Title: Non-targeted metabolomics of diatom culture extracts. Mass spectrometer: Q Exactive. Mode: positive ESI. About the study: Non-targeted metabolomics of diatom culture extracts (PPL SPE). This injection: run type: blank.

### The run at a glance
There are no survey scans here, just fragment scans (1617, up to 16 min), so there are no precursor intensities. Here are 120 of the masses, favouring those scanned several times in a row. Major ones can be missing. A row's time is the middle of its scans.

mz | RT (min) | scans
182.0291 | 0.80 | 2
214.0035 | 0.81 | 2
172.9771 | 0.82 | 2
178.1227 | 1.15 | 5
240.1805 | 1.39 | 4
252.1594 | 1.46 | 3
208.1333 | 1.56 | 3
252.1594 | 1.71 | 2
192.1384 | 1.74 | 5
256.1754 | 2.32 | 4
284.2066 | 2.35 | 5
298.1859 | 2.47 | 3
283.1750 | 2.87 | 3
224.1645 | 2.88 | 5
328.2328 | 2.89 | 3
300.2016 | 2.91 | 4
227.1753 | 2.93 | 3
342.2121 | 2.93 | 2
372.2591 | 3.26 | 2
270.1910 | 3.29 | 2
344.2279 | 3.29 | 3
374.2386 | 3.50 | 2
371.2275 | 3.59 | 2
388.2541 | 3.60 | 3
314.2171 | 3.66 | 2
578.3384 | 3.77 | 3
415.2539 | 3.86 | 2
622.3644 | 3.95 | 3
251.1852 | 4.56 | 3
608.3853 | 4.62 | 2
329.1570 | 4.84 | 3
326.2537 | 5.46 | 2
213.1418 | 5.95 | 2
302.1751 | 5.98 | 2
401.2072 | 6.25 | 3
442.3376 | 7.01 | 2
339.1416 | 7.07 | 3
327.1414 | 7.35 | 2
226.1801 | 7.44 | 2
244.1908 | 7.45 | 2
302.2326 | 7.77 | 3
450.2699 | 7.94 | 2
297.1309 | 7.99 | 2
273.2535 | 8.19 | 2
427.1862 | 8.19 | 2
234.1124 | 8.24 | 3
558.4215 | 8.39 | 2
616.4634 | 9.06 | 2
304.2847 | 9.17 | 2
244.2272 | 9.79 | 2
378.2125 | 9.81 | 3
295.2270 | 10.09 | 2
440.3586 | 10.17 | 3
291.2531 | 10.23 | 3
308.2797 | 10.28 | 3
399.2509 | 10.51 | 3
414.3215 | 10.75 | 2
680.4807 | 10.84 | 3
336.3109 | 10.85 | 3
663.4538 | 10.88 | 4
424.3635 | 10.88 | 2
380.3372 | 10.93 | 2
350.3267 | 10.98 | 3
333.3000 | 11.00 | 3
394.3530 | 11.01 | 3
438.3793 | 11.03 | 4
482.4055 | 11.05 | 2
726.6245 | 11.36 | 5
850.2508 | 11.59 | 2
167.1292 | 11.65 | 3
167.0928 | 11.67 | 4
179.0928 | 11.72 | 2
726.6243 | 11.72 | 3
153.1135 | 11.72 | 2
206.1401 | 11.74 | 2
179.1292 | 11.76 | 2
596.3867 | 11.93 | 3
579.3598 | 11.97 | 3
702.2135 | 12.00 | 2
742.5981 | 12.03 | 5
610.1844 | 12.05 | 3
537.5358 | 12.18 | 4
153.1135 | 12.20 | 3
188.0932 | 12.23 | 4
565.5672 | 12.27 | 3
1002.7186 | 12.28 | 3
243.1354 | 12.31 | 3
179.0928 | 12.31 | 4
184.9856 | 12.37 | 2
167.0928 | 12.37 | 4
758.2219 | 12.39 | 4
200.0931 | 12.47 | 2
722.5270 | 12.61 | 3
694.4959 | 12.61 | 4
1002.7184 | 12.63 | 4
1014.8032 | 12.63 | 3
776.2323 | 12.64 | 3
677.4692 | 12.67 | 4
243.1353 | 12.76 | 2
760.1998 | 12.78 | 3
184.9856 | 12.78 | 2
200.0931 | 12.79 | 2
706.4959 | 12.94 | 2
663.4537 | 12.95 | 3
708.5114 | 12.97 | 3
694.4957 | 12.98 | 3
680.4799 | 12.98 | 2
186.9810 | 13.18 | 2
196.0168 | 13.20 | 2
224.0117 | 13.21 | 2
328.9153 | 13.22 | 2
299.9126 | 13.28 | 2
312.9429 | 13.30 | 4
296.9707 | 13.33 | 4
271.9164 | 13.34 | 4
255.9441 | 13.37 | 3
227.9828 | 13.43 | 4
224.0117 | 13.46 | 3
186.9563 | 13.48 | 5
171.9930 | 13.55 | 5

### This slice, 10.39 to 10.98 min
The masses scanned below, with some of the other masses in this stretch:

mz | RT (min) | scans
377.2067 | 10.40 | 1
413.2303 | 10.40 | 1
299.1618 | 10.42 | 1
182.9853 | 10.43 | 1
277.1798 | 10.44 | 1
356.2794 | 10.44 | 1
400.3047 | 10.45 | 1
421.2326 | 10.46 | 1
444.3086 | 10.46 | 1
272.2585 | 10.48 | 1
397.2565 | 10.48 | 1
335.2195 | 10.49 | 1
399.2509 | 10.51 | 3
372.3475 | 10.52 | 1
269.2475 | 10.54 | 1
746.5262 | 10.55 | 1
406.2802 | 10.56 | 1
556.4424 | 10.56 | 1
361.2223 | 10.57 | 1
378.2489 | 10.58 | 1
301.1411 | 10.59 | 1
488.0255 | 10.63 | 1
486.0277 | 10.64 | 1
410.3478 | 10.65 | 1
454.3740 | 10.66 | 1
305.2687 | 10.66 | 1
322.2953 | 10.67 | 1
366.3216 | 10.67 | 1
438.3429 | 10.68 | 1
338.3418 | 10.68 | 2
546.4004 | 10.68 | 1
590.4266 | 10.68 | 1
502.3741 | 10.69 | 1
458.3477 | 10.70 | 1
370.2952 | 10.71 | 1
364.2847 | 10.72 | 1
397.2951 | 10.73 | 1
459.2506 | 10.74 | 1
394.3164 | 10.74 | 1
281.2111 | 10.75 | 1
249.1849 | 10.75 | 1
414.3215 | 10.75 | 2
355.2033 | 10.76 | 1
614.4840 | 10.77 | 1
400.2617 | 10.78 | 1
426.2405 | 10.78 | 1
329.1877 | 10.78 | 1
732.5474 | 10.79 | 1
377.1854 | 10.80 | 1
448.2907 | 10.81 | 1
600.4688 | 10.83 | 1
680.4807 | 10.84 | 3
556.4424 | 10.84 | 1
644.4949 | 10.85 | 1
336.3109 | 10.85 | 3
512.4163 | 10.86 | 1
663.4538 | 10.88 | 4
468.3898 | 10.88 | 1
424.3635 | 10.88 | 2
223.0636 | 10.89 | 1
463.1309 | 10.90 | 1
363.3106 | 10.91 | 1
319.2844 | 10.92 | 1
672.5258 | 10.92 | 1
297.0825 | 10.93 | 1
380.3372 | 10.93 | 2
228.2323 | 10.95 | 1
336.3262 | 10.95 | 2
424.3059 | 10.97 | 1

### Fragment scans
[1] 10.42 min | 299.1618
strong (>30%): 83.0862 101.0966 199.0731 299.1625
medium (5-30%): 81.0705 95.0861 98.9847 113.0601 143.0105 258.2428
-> Likely Bis(2-butoxyethyl) hydrogen phosphate, CCCCOCCOP(=O)(O)OCCOCCCC or a close isomer (C12H27O6P, [M+H]+). (p = 0.80).
Annotated peaks:
m/z 81.0705 C6H9+
m/z 83.0862 C6H11+
m/z 95.0861 C7H11+
m/z 98.9847 H4O4P+
m/z 101.0966 C6H13O+
m/z 113.0601 C6H9O2+
m/z 143.0105 C2H8O5P+
m/z 199.0731 C6H16O5P+
m/z 299.1625 precursor
Structure candidates for C12H27O6P [M+H]+, most likely first:
Bis(2-butoxyethyl) hydrogen phosphate, CCCCOCCOP(=O)(O)OCCOCCCC: 0.50
none of these: 0.50

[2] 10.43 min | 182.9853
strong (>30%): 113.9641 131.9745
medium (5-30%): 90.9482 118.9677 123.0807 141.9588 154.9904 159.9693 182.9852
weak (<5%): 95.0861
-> Reads as inorganic or metal-containing ion. This scan alone may not settle the call. (p = 0.78)

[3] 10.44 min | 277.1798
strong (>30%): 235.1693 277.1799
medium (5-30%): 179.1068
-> Likely formula C17H24O3 ([M+H]+, ion C17H25O3+). (p = 0.74).
Annotated peaks:
m/z 179.1068 C11H15O2+
m/z 235.1693 C15H23O2+
m/z 277.1799 precursor
Structure candidates for C17H24O3 [M+H]+, most likely first:
(3,6-ditert-butyl-2-formylphenyl) acetate, CC(=O)Oc1c(C(C)(C)C)ccc(C(C)(C)C)c1C=O: 0.09
(2,6-ditert-butyl-4-formylphenyl) acetate, CC(=O)Oc1c(C(C)(C)C)cc(C=O)cc1C(C)(C)C: 0.04
CC(=O)OC=C1C=C(C(C)(C)C)C(=O)C(C(C)(C)C)=C1: 0.03
none of these: 0.84

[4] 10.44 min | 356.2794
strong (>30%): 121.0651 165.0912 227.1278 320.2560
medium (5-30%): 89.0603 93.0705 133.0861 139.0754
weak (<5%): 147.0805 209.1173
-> [M+NH4]+ of C20H34O4; best candidate, uncertain: CC(C)(C)CC(C)(C)c1ccc(OCCOCCOCCO)cc1. (p = 0.62).
Annotated peaks:
m/z 93.0705 C7H9+
m/z 121.0651 C8H9O+
m/z 139.0754 C8H11O2+
m/z 147.0805 C10H11O+
m/z 165.0912 C10H13O2+
m/z 227.1278 C12H19O4+
Structure candidates for C20H34O4 [M+NH4]+, most likely first:
CC(C)(C)CC(C)(C)c1ccc(OCCOCCOCCO)cc1: 0.62
CCCCCC(C)(C)c1ccc(OCCOCCOCCO)cc1: 0.06
none of these: 0.32

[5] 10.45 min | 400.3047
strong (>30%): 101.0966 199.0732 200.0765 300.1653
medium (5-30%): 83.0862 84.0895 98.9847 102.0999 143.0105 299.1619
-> Low-mass fragments fit 101.0966 C6H13O+, 83.0862 C6H11+.

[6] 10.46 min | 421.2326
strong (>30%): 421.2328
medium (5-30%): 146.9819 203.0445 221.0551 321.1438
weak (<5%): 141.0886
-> Likely formula C18H39O7P ([M+Na]+, ion C18H39NaO7P+). (p = 1.00). Likely class: Organic phosphoric acids and derivatives.
Annotated peaks:
m/z 141.0886 C6H14NaO2+
m/z 146.9819 C2H5NaO4P+
m/z 203.0445 C6H13NaO4P+
m/z 221.0551 C6H15NaO5P+
m/z 421.2328 precursor
Structure candidates for C18H39O7P [M+Na]+, most likely first:
Tri(butoxyethyl)phosphate, CCCCOCCOP(=O)(OCCOCCCC)OCCOCCCC: 0.17
none of these: 0.83

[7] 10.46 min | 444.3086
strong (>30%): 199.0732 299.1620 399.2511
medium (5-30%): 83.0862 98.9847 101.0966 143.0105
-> Likely formula C20H43O7P ([M+NH4]+, ion C20H47NO7P+). (p = 0.84).
Annotated peaks:
m/z 83.0862 C6H11+
m/z 98.9847 H4O4P+
m/z 101.0966 C6H13O+
m/z 143.0105 C2H8O5P+
m/z 199.0732 C6H16O5P+
m/z 299.1620 C12H28O6P+
m/z 399.2511 C18H40O7P+
Structure candidates for C20H43O7P [M+NH4]+, most likely first:
CCCCCCOCCOP(=O)(OCCOCCCC)OCCOCCCC (in silico): 0.10
none of these: 0.90

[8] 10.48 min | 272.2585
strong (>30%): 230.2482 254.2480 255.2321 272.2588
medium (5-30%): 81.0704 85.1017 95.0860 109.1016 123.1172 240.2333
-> Likely formula C16H33NO2 ([M+H]+, ion C16H34NO2+). (p = 0.92).
Annotated peaks:
m/z 81.0704 C6H9+
m/z 85.1017 C6H13+
m/z 95.0860 C7H11+
m/z 109.1016 C8H13+
m/z 123.1172 C9H15+
m/z 230.2482 C14H32NO+
m/z 240.2333 C15H30NO+
m/z 254.2480 C16H32NO+
m/z 255.2321 C16H31O2+
m/z 272.2588 precursor
Structure candidates for C16H33NO2 [M+H]+, most likely first:
Myristoyl Ethanolamide, CCCCCCCCCCCCCC(=O)NCCO: 0.11
none of these: 0.89

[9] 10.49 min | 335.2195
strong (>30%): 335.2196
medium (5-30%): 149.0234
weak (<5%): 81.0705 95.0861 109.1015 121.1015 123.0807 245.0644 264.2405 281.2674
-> Tentative composition C18H32NaO4+. (p = 0.61).
Annotated peaks:
m/z 81.0705 C6H9+
m/z 95.0861 C7H11+
m/z 109.1015 C8H13+
m/z 121.1015 C9H13+
m/z 123.0807 C8H11O+
m/z 335.2196 precursor

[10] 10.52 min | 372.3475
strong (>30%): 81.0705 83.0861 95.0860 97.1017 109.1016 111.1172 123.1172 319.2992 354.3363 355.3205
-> Ion formula C22H46NO3+; adduct and structure open. (p = 1.00).
Annotated peaks:
m/z 81.0705 C6H9+
m/z 83.0861 C6H11+
m/z 95.0860 C7H11+
m/z 97.1017 C7H13+
m/z 109.1016 C8H13+
m/z 111.1172 C8H15+
m/z 123.1172 C9H15+

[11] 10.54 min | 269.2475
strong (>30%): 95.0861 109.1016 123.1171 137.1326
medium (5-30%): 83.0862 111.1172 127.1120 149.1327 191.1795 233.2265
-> Likely formula C17H32O2 ([M+H]+, ion C17H33O2+). (p = 0.83).
Annotated peaks:
m/z 83.0862 C6H11+
m/z 95.0861 C7H11+
m/z 109.1016 C8H13+
m/z 111.1172 C8H15+
m/z 123.1171 C9H15+
m/z 127.1120 C8H15O+
m/z 137.1326 C10H17+
m/z 191.1795 C14H23+
m/z 233.2265 C17H29+

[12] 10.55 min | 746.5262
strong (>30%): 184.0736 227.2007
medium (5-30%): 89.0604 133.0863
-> Low-mass fragments fit 133.0863 C6H13O3+, 89.0604 C4H9O2+.

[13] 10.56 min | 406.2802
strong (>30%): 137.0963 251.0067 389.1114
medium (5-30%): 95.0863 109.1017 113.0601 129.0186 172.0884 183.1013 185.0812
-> Likely formula C20H36O7 ([M+NH4]+, ion C20H40NO7+). Some main peaks are unassigned, so the spectrum may be mixed.

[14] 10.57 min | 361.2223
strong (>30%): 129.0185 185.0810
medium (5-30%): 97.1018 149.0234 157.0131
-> [M+H]+ of C18H32O7: Tributyl citrate, CCCCOC(=O)CC(O)(CC(=O)OCCCC)C(=O)OCCCC, or an isomer much like it. (p = 0.97). Likely class: Carboxylic acids and derivatives.
Annotated peaks:
m/z 97.1018 C7H13+
m/z 129.0185 C5H5O4+
m/z 149.0234 C8H5O3+
m/z 157.0131 C6H5O5+
m/z 185.0810 C9H13O4+
Structure candidates for C18H32O7 [M+H]+, most likely first:
Tributyl citrate, CCCCOC(=O)CC(O)(CC(=O)OCCCC)C(=O)OCCCC: 0.28
tris(2-methylpropyl) 2-hydroxypropane-1,2,3-tricarboxylate, CC(C)COC(=O)CC(O)(CC(=O)OCC(C)C)C(=O)OCC(C)C: 0.04
none of these: 0.68

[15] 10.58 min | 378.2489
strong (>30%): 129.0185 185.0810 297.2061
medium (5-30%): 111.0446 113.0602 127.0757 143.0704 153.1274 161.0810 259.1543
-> Comes out with scan 14, and together they fit one molecule, C18H32O7, as [M+H]+ there and [M+NH4]+ here. [M+NH4]+ of C18H32O7; best candidate, uncertain: Tributyl citrate, CCCCOC(=O)CC(O)(CC(=O)OCCCC)C(=O)OCCCC. (p = 0.58). Likely class: Carboxylic acids and derivatives.
Annotated peaks:
m/z 111.0446 C6H7O2+
m/z 113.0602 C6H9O2+
m/z 127.0757 C7H11O2+
m/z 129.0185 C5H5O4+
m/z 143.0704 C7H11O3+
m/z 153.1274 C10H17O+
m/z 161.0810 C7H13O4+
m/z 185.0810 C9H13O4+
m/z 259.1543 C13H23O5+
m/z 297.2061 C17H29O4+
Structure candidates for C18H32O7 [M+NH4]+, most likely first:
Tributyl citrate, CCCCOC(=O)CC(O)(CC(=O)OCCCC)C(=O)OCCCC: 0.58
tris(2-methylpropyl) 2-hydroxypropane-1,2,3-tricarboxylate, CC(C)COC(=O)CC(O)(CC(=O)OCC(C)C)C(=O)OCC(C)C: 0.10
CCCCOC(=O)CC(O)(CC(=O)OCC(C)C)C(=O)OCC(C)C: 0.04
none of these: 0.28

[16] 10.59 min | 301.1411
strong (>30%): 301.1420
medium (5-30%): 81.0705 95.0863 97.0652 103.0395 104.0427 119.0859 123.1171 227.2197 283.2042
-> Tentative composition C16H22NaO4+. (p = 0.63).
Annotated peaks:
m/z 81.0705 C6H9+
m/z 95.0863 C7H11+
m/z 97.0652 C6H9O+
m/z 103.0395 C4H7O3+
m/z 119.0859 C9H11+
m/z 123.1171 C9H15+
m/z 301.1420 precursor

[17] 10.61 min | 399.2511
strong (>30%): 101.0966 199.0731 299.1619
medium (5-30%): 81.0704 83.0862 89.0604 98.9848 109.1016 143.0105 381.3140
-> Comes out with scan 6, and together they fit one molecule, C18H39O7P, as [M+Na]+ there and [M+H]+ here. [M+H]+ of C18H39O7P, probably Tri(butoxyethyl)phosphate, CCCCOCCOP(=O)(OCCOCCCC)OCCOCCCC. (p = 0.87).
Annotated peaks:
m/z 81.0704 C6H9+
m/z 83.0862 C6H11+
m/z 89.0604 C4H9O2+
m/z 98.9848 H4O4P+
m/z 101.0966 C6H13O+ from *CCOCCCC
m/z 109.1016 C8H13+
m/z 143.0105 C2H8O5P+
m/z 199.0731 C6H16O5P+
m/z 299.1619 C12H28O6P+ from *OP(=O)(OCCOCCCC)OCCOCCCC
Structure candidates for C18H39O7P [M+H]+, most likely first:
Tri(butoxyethyl)phosphate, CCCCOCCOP(=O)(OCCOCCCC)OCCOCCCC: 0.87
none of these: 0.13

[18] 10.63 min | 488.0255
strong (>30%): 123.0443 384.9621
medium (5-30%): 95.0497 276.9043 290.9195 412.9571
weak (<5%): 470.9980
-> Low-mass fragments fit 123.0443 C7H7O2+, 95.0497 C6H7O+.

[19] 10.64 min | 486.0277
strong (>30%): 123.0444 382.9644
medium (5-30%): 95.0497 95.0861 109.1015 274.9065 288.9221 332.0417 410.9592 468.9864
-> Low-mass fragments fit 123.0444 C7H7O2+, 109.1015 C8H13+, 95.0861 C7H11+, 95.0497 C6H7O+.

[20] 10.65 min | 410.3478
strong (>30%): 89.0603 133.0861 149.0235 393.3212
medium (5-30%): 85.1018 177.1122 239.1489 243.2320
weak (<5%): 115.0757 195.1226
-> Likely formula C21H44O6 ([M+NH4]+, ion C21H48NO6+). (p = 0.99). Likely class: Organooxygen compounds.
Annotated peaks:
m/z 85.1018 C6H13+
m/z 115.0757 C6H11O2+
m/z 195.1226 C8H19O5+
m/z 239.1489 C10H23O6+
Structure candidates for C21H44O6 [M+NH4]+, most likely first:
2-[2-[2-[2-(2-undecoxyethoxy)ethoxy]ethoxy]ethoxy]ethanol, CCCCCCCCCCCOCCOCCOCCOCCOCCO: 0.46
CC(C)CCCCCCCCOCCOCCOCCOCCOCCO: 0.04
none of these: 0.50

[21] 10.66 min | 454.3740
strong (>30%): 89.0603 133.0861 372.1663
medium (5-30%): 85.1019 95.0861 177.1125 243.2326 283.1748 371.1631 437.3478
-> [M+NH4]+ of C23H48O7; a weak lead is CCCCCCCCCCCOCCOCCOCCOCCOCCOCCO or something close to it. (p = 0.60). Likely class: Organooxygen compounds.
Annotated peaks:
m/z 85.1019 C6H13+
m/z 89.0603 C4H9O2+
m/z 95.0861 C7H11+
m/z 133.0861 C6H13O3+
m/z 177.1125 C8H17O4+
m/z 243.2326 C15H31O2+
m/z 437.3478 C23H49O7+

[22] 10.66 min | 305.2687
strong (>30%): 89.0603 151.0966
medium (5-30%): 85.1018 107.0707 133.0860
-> Ion formula C17H37O4+; adduct and structure open. (p = 1.00).
Annotated peaks:
m/z 85.1018 C6H13+
m/z 107.0707 C4H11O3+
m/z 151.0966 C6H15O4+

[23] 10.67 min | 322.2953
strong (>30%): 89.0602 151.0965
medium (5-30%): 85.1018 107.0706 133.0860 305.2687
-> [M+NH4]+ of C17H36O4; a weak lead is 2-[2-(2-undecoxyethoxy)ethoxy]ethanol, CCCCCCCCCCCOCCOCCOCCO or something close to it. (p = 0.69).
Annotated peaks:
m/z 85.1018 C6H13+
m/z 107.0706 C4H11O3+
m/z 151.0965 C6H15O4+

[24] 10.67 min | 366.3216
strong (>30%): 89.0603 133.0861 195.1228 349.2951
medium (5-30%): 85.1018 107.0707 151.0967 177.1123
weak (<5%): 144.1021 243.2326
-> Likely formula C19H40O5 ([M+NH4]+, ion C19H44NO5+). (p = 0.98).
Annotated peaks:
m/z 85.1018 C6H13+
m/z 107.0707 C4H11O3+
m/z 151.0967 C6H15O4+
m/z 195.1228 C8H19O5+
m/z 349.2951 C19H41O5+
Structure candidates for C19H40O5 [M+NH4]+, most likely first:
2-[2-[2-(2-undecoxyethoxy)ethoxy]ethoxy]ethanol, CCCCCCCCCCCOCCOCCOCCOCCO: 0.49
none of these: 0.51

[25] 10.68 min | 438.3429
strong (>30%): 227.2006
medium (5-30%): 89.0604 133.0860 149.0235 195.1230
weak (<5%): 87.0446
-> Likely formula C22H44O7 ([M+NH4]+, ion C22H48NO7+). (p = 0.98).
Annotated peaks:
m/z 87.0446 C4H7O2+
m/z 89.0604 C4H9O2+
m/z 133.0860 C6H13O3+
m/z 195.1230 C8H19O5+
m/z 227.2006 C14H27O2+
Structure candidates for C22H44O7 [M+NH4]+, most likely first:
CCCCCCCCCCCC(=O)OCCOCCOCCOCCOCCO: 0.44
none of these: 0.56

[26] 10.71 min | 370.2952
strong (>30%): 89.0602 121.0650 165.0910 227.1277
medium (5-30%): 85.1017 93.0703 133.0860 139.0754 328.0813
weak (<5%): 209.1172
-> Likely formula C21H36O4 ([M+NH4]+, ion C21H40NO4+). (p = 0.99). Likely class: Phenol ethers.
Annotated peaks:
m/z 85.1017 C6H13+
m/z 93.0703 C7H9+
m/z 121.0650 C8H9O+
m/z 139.0754 C8H11O2+
m/z 165.0910 C10H13O2+
m/z 227.1277 C12H19O4+
Structure candidates for C21H36O4 [M+NH4]+, most likely first:
CCCCCCC(C)(C)c1ccc(OCCOCCOCCO)cc1: 0.29
none of these: 0.71

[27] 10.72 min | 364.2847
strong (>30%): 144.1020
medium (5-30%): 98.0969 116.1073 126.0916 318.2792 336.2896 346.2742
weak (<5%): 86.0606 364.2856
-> Ion formula C22H38NO3+; adduct and structure open. (p = 0.99).
Annotated peaks:
m/z 86.0606 C4H8NO+
m/z 98.0969 C6H12N+
m/z 116.1073 C6H14NO+
m/z 126.0916 C7H12NO+
m/z 144.1020 C7H14NO2+
m/z 364.2856 precursor

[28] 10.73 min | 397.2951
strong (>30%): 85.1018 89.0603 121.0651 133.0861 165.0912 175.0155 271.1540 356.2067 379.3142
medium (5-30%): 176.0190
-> Likely formula C23H40O5 ([M+H]+, ion C23H41O5+). (p = 0.99).
Annotated peaks:
m/z 85.1018 C6H13+
m/z 121.0651 C8H9O+
m/z 165.0912 C10H13O2+
Structure candidates for C23H40O5 [M+H]+, most likely first:
nonoxynol 4, CCCCCCCCCc1ccc(OCCOCCOCCOCCO)cc1: 0.09
CCCCCCC(C)(C)c1ccc(OCCOCCOCCOCCO)cc1: 0.05
none of these: 0.86

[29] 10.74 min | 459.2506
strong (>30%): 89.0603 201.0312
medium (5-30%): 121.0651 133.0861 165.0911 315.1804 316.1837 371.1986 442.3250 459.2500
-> Low-mass fragments fit 133.0861 C6H13O3+, 121.0651 C8H9O+, 89.0603 C4H9O2+.

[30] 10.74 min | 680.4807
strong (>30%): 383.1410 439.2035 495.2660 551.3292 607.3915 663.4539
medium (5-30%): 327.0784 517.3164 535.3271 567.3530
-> Tentative composition C42H67NO4P+. (p = 0.82).
Annotated peaks:
m/z 327.0784 C18H16O4P+
m/z 383.1410 C22H24O4P+
m/z 439.2035 C26H32O4P+
m/z 551.3292 C34H48O4P+
m/z 607.3915 C38H56O4P+

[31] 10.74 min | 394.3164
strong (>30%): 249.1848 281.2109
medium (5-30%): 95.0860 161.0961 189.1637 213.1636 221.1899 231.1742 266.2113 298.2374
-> Ion formula C20H44NO6+; adduct and structure open. This scan alone may not settle the call.

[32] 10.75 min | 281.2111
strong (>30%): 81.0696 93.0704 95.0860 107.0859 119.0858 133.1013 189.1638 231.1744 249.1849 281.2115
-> Ion formula C17H29O3+; adduct and structure open. (p = 1.00).
Annotated peaks:
m/z 81.0696 C6H9+
m/z 93.0704 C7H9+
m/z 95.0860 C7H11+
m/z 107.0859 C8H11+
m/z 119.0858 C9H11+
m/z 133.1013 C10H13+
m/z 189.1638 C14H21+
m/z 231.1744 C16H23O+
m/z 249.1849 C16H25O2+
m/z 281.2115 precursor

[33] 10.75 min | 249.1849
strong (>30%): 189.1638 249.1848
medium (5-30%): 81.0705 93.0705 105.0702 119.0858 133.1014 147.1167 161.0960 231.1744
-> Ion formula C16H25O2+; adduct and structure open. (p = 1.00).
Annotated peaks:
m/z 81.0705 C6H9+
m/z 93.0705 C7H9+
m/z 105.0702 C8H9+
m/z 119.0858 C9H11+
m/z 133.1014 C10H13+
m/z 147.1167 C11H15+
m/z 161.0960 C11H13O+
m/z 189.1638 C14H21+
m/z 231.1744 C16H23O+
m/z 249.1848 precursor

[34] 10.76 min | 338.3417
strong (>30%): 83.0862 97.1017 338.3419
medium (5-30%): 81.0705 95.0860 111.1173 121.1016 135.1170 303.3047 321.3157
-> Likely formula C22H43NO ([M+H]+, ion C22H44NO+). (p = 0.98).
Annotated peaks:
m/z 81.0705 C6H9+
m/z 83.0862 C6H11+
m/z 95.0860 C7H11+
m/z 97.1017 C7H13+
m/z 111.1173 C8H15+
m/z 121.1016 C9H13+
m/z 135.1170 C10H15+
m/z 303.3047 C22H39+
m/z 321.3157 C22H41O+
m/z 338.3419 precursor

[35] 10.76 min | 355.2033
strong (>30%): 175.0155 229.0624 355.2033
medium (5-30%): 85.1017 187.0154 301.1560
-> Likely formula C19H31O4P ([M+H]+, ion C19H32O4P+). (p = 0.93).
Annotated peaks:
m/z 85.1017 C6H13+
m/z 175.0155 C6H8O4P+
m/z 187.0154 C7H8O4P+
m/z 229.0624 C10H14O4P+
m/z 355.2033 precursor

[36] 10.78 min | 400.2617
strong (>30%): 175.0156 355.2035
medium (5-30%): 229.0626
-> Candidate ion formulas, none certain: C21H39NO4P+ 0.59. The first would be C21H38NO4P as [M+H]+. Assuming C21H39NO4P+: fragments: 355.2035 C19H32O4P+, 229.0626 C10H14O4P+, 175.0156 C6H8O4P+.

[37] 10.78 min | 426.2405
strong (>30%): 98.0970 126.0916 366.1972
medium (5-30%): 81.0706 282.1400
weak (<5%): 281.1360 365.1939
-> Candidate ion formulas, none certain: C22H37NO5P+ 0.65. The first would be C22H36NO5P as [M+H]+. Assuming C22H37NO5P+: fragment formulas: 126.0916 C7H12NO+, 98.0970 C6H12N+, 81.0706 C6H9+.

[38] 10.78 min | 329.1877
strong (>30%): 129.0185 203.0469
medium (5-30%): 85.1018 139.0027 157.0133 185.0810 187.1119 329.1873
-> Tentative composition C17H30O4P+. (p = 0.61).
Annotated peaks:
m/z 85.1018 C6H13+
m/z 203.0469 C8H12O4P+
m/z 329.1873 precursor
Structure candidates for C17H29O4P [M+H]+, most likely first:
CCCCCCCCCc1ccc(OP(=O)(OC)OC)cc1 (in silico): 0.15
none of these: 0.85

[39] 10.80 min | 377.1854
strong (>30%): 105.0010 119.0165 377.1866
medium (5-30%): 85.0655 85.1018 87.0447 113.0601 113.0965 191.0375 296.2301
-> Elutes with scan 35, and together they fit one molecule, C19H31O4P, as [M+H]+ there and [M+Na]+ here. That would make the ion C19H31NaO4P+.

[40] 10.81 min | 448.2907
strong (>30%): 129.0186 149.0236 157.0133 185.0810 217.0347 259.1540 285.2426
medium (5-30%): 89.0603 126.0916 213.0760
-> Tentative composition C22H42NO8+. (p = 0.60).
Annotated peaks:
m/z 89.0603 C4H9O2+
m/z 126.0916 C7H12NO+
m/z 129.0186 C5H5O4+
m/z 149.0236 C8H5O3+
m/z 157.0133 C6H5O5+
m/z 185.0810 C9H13O4+
m/z 213.0760 C10H13O5+
m/z 217.0347 C8H9O7+
m/z 259.1540 C13H23O5+
m/z 285.2426 C17H33O3+

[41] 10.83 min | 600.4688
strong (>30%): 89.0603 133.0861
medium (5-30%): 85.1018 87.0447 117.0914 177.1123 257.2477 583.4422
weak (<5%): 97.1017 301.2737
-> [M+NH4]+ of C30H62O10; a weak lead is CCCCCCCCCCOCC(C)OCC(C)OCCOCCOCCOCCOCCOCCOCCO or something close to it. (p = 0.51).
Annotated peaks:
m/z 85.1018 C6H13+
m/z 87.0447 C4H7O2+
m/z 89.0603 C4H9O2+
m/z 97.1017 C7H13+
m/z 117.0914 C6H13O2+
m/z 133.0861 C6H13O3+
m/z 177.1123 C8H17O4+
m/z 257.2477 C16H33O2+
m/z 583.4422 C30H63O10+

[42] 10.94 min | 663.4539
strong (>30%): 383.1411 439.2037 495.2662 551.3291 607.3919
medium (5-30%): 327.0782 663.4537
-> Putatively Tris(2,4-di-tert-butylphenyl)phosphate (C42H63O4P, [M+H]+): CC(C)(C)c1ccc(OP(=O)(Oc2ccc(C(C)(C)C)cc2C(C)(C)C)Oc2ccc(C(C)(C)C)cc2C(C)(C)C)c(C(C)(C)C)c1.
Annotated peaks:
m/z 383.1411 C22H24O4P+
m/z 439.2037 C26H32O4P+
m/z 495.2662 C30H40O4P+
m/z 551.3291 C34H48O4P+
m/z 607.3919 C38H56O4P+
m/z 663.4537 precursor

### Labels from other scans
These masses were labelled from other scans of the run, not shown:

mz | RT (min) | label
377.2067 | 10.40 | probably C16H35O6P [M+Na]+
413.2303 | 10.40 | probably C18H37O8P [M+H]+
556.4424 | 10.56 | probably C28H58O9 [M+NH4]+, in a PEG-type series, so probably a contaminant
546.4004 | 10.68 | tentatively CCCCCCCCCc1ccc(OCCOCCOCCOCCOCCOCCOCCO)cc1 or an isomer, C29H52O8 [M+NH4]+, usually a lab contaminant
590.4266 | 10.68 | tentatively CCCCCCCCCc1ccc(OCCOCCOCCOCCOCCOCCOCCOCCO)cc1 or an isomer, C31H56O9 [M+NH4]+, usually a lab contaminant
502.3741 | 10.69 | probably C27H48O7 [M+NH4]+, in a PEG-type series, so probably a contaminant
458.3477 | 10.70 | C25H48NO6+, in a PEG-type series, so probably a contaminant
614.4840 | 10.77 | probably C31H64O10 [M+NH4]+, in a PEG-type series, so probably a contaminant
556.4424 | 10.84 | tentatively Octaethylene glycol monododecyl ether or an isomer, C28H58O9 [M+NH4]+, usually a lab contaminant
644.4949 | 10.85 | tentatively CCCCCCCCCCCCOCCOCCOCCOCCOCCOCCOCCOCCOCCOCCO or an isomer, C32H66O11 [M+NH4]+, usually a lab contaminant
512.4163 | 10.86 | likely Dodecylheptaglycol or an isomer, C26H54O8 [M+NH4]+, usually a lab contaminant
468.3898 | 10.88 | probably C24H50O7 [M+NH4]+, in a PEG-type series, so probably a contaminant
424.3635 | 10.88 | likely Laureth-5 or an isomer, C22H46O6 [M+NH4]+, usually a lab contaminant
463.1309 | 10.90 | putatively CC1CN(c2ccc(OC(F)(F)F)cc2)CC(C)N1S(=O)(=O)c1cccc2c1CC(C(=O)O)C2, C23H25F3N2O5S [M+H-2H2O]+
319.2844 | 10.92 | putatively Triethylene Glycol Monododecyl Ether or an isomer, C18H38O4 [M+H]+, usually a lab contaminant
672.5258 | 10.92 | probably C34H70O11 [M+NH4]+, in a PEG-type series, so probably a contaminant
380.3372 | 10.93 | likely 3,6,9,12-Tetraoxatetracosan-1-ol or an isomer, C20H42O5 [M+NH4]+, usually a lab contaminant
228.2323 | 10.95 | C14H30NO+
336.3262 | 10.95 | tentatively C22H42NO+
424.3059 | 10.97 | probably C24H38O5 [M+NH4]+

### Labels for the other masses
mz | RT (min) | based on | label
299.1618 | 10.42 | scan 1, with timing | likely Bis(2-butoxyethyl) hydrogen phosphate or an isomer, C12H27O6P [M+H]+, usually a lab contaminant, though it may just be [M+Na]+ of the molecule that gives 277.1798 (C17H24O3)
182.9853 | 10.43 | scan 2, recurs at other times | probably an inorganic or metal-containing ion (perhaps background, or a peak's tail)
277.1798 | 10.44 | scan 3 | probably C17H24O3 [M+H]+
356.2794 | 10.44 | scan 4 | tentatively CC(C)(C)CC(C)(C)c1ccc(OCCOCCOCCO)cc1, C20H34O4 [M+NH4]+, usually a lab contaminant
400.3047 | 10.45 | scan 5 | not assigned
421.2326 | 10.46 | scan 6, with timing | probably [M+Na]+ of the molecule that gives 399.2509 (likely Tri(butoxyethyl)phosphate), usually a lab contaminant
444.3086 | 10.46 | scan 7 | probably C20H43O7P [M+NH4]+
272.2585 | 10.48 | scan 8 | probably C16H33NO2 [M+H]+
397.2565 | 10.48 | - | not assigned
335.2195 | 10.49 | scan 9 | tentatively C18H32NaO4+
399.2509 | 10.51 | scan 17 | likely Tri(butoxyethyl)phosphate, C18H39O7P [M+H]+, usually a lab contaminant
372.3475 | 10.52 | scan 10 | C22H46NO3+
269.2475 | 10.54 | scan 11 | probably C17H32O2 [M+H]+
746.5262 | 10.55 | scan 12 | not assigned
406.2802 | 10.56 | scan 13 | probably C20H36O7 [M+NH4]+ (the spectrum may be mixed)
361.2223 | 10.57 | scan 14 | Tributyl citrate or an isomer, C18H32O7 [M+H]+, usually a lab contaminant
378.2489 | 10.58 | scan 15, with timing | probably [M+NH4]+ of the molecule that gives 361.2223 (Tributyl citrate or an isomer), usually a lab contaminant
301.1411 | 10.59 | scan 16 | tentatively C16H22NaO4+
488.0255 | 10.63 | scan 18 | not assigned
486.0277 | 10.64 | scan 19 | not assigned
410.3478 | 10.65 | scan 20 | probably C21H44O6 [M+NH4]+, in a PEG-type series, so probably a contaminant
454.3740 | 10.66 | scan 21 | tentatively CCCCCCCCCCCOCCOCCOCCOCCOCCOCCO or an isomer, C23H48O7 [M+NH4]+, usually a lab contaminant
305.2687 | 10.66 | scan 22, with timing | probably [M+H]+ of the molecule that gives 322.2953 (tentatively 2-[2-(2-undecoxyethoxy)ethoxy]ethanol or an isomer), usually a lab contaminant
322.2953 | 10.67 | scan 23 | tentatively 2-[2-(2-undecoxyethoxy)ethoxy]ethanol or an isomer, C17H36O4 [M+NH4]+, usually a lab contaminant
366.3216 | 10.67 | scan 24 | probably C19H40O5 [M+NH4]+, in a PEG-type series, so probably a contaminant
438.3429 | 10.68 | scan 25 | probably C22H44O7 [M+NH4]+
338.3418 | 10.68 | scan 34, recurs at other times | probably C22H43NO [M+H]+ (perhaps background, or a peak's tail)
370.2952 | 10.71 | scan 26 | probably C21H36O4 [M+NH4]+, in a PEG-type series, so probably a contaminant
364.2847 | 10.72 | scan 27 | C22H38NO3+
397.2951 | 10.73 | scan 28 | probably C23H40O5 [M+H]+
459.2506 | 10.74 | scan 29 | not assigned
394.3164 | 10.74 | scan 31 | probably C20H44NO6+
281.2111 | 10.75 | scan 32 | C17H29O3+
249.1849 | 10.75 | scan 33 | C16H25O2+
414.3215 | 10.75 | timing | probably [M+NH4]+ of the molecule that gives 397.2951 (C23H40O5)
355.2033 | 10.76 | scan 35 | probably C19H31O4P [M+H]+
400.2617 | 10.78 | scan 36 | not assigned
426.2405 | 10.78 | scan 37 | not assigned
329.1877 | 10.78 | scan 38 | tentatively C17H30O4P+
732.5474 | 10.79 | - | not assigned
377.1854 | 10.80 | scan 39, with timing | probably [M+Na]+ of the molecule that gives 355.2033 (C19H31O4P)
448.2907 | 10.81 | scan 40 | tentatively C22H42NO8+
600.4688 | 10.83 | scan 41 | tentatively CCCCCCCCCCOCC(C)OCC(C)OCCOCCOCCOCCOCCOCCOCCO or an isomer, C30H62O10 [M+NH4]+, usually a lab contaminant
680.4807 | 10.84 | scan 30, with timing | probably [M+NH4]+ of the molecule that gives 663.4538 (putatively Tris(2,4-di-tert-butylphenyl)phosphate), usually a lab contaminant
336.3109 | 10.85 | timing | probably [M+NH4]+ of the molecule that gives 319.2844 (putatively Triethylene Glycol Monododecyl Ether or an isomer), usually a lab contaminant
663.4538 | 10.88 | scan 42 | putatively Tris(2,4-di-tert-butylphenyl)phosphate, C42H63O4P [M+H]+, usually a lab contaminant
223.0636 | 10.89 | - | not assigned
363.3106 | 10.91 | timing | probably [M+H]+ of the molecule that gives 380.3372 (likely 3,6,9,12-Tetraoxatetracosan-1-ol or an isomer), usually a lab contaminant
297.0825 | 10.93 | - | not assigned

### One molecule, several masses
- At 10.51 min, 2 masses probably come from one molecule, likely Tri(butoxyethyl)phosphate (C18H39O7P), usually a lab contaminant: 399.2509 [M+H]+ and 421.2326 [M+Na]+.
- At 10.57 min, 2 masses probably come from one molecule, Tributyl citrate or an isomer (C18H32O7), usually a lab contaminant: 361.2223 [M+H]+ and 378.2489 [M+NH4]+.
- At 10.67 min, 2 masses probably come from one molecule, tentatively 2-[2-(2-undecoxyethoxy)ethoxy]ethanol or an isomer (C17H36O4), usually a lab contaminant: 322.2953 [M+NH4]+ and 305.2687 [M+H]+.
- At 10.73 min, 2 masses probably come from one molecule, C23H40O5: 397.2951 [M+H]+ and 414.3215 [M+NH4]+.
- At 10.76 min, 2 masses probably come from one molecule, C19H31O4P: 355.2033 [M+H]+ and 377.1854 [M+Na]+.
- At 10.88 min, 2 masses probably come from one molecule, putatively Tris(2,4-di-tert-butylphenyl)phosphate (C42H63O4P), usually a lab contaminant: 663.4538 [M+H]+ and 680.4807 [M+NH4]+.
- At 10.92 min, 2 masses probably come from one molecule, putatively Triethylene Glycol Monododecyl Ether or an isomer (C18H38O4), usually a lab contaminant: 319.2844 [M+H]+ and 336.3109 [M+NH4]+.
- At 10.93 min, 2 masses probably come from one molecule, likely 3,6,9,12-Tetraoxatetracosan-1-ol or an isomer (C20H42O5), usually a lab contaminant: 380.3372 [M+NH4]+ and 363.3106 [M+H]+.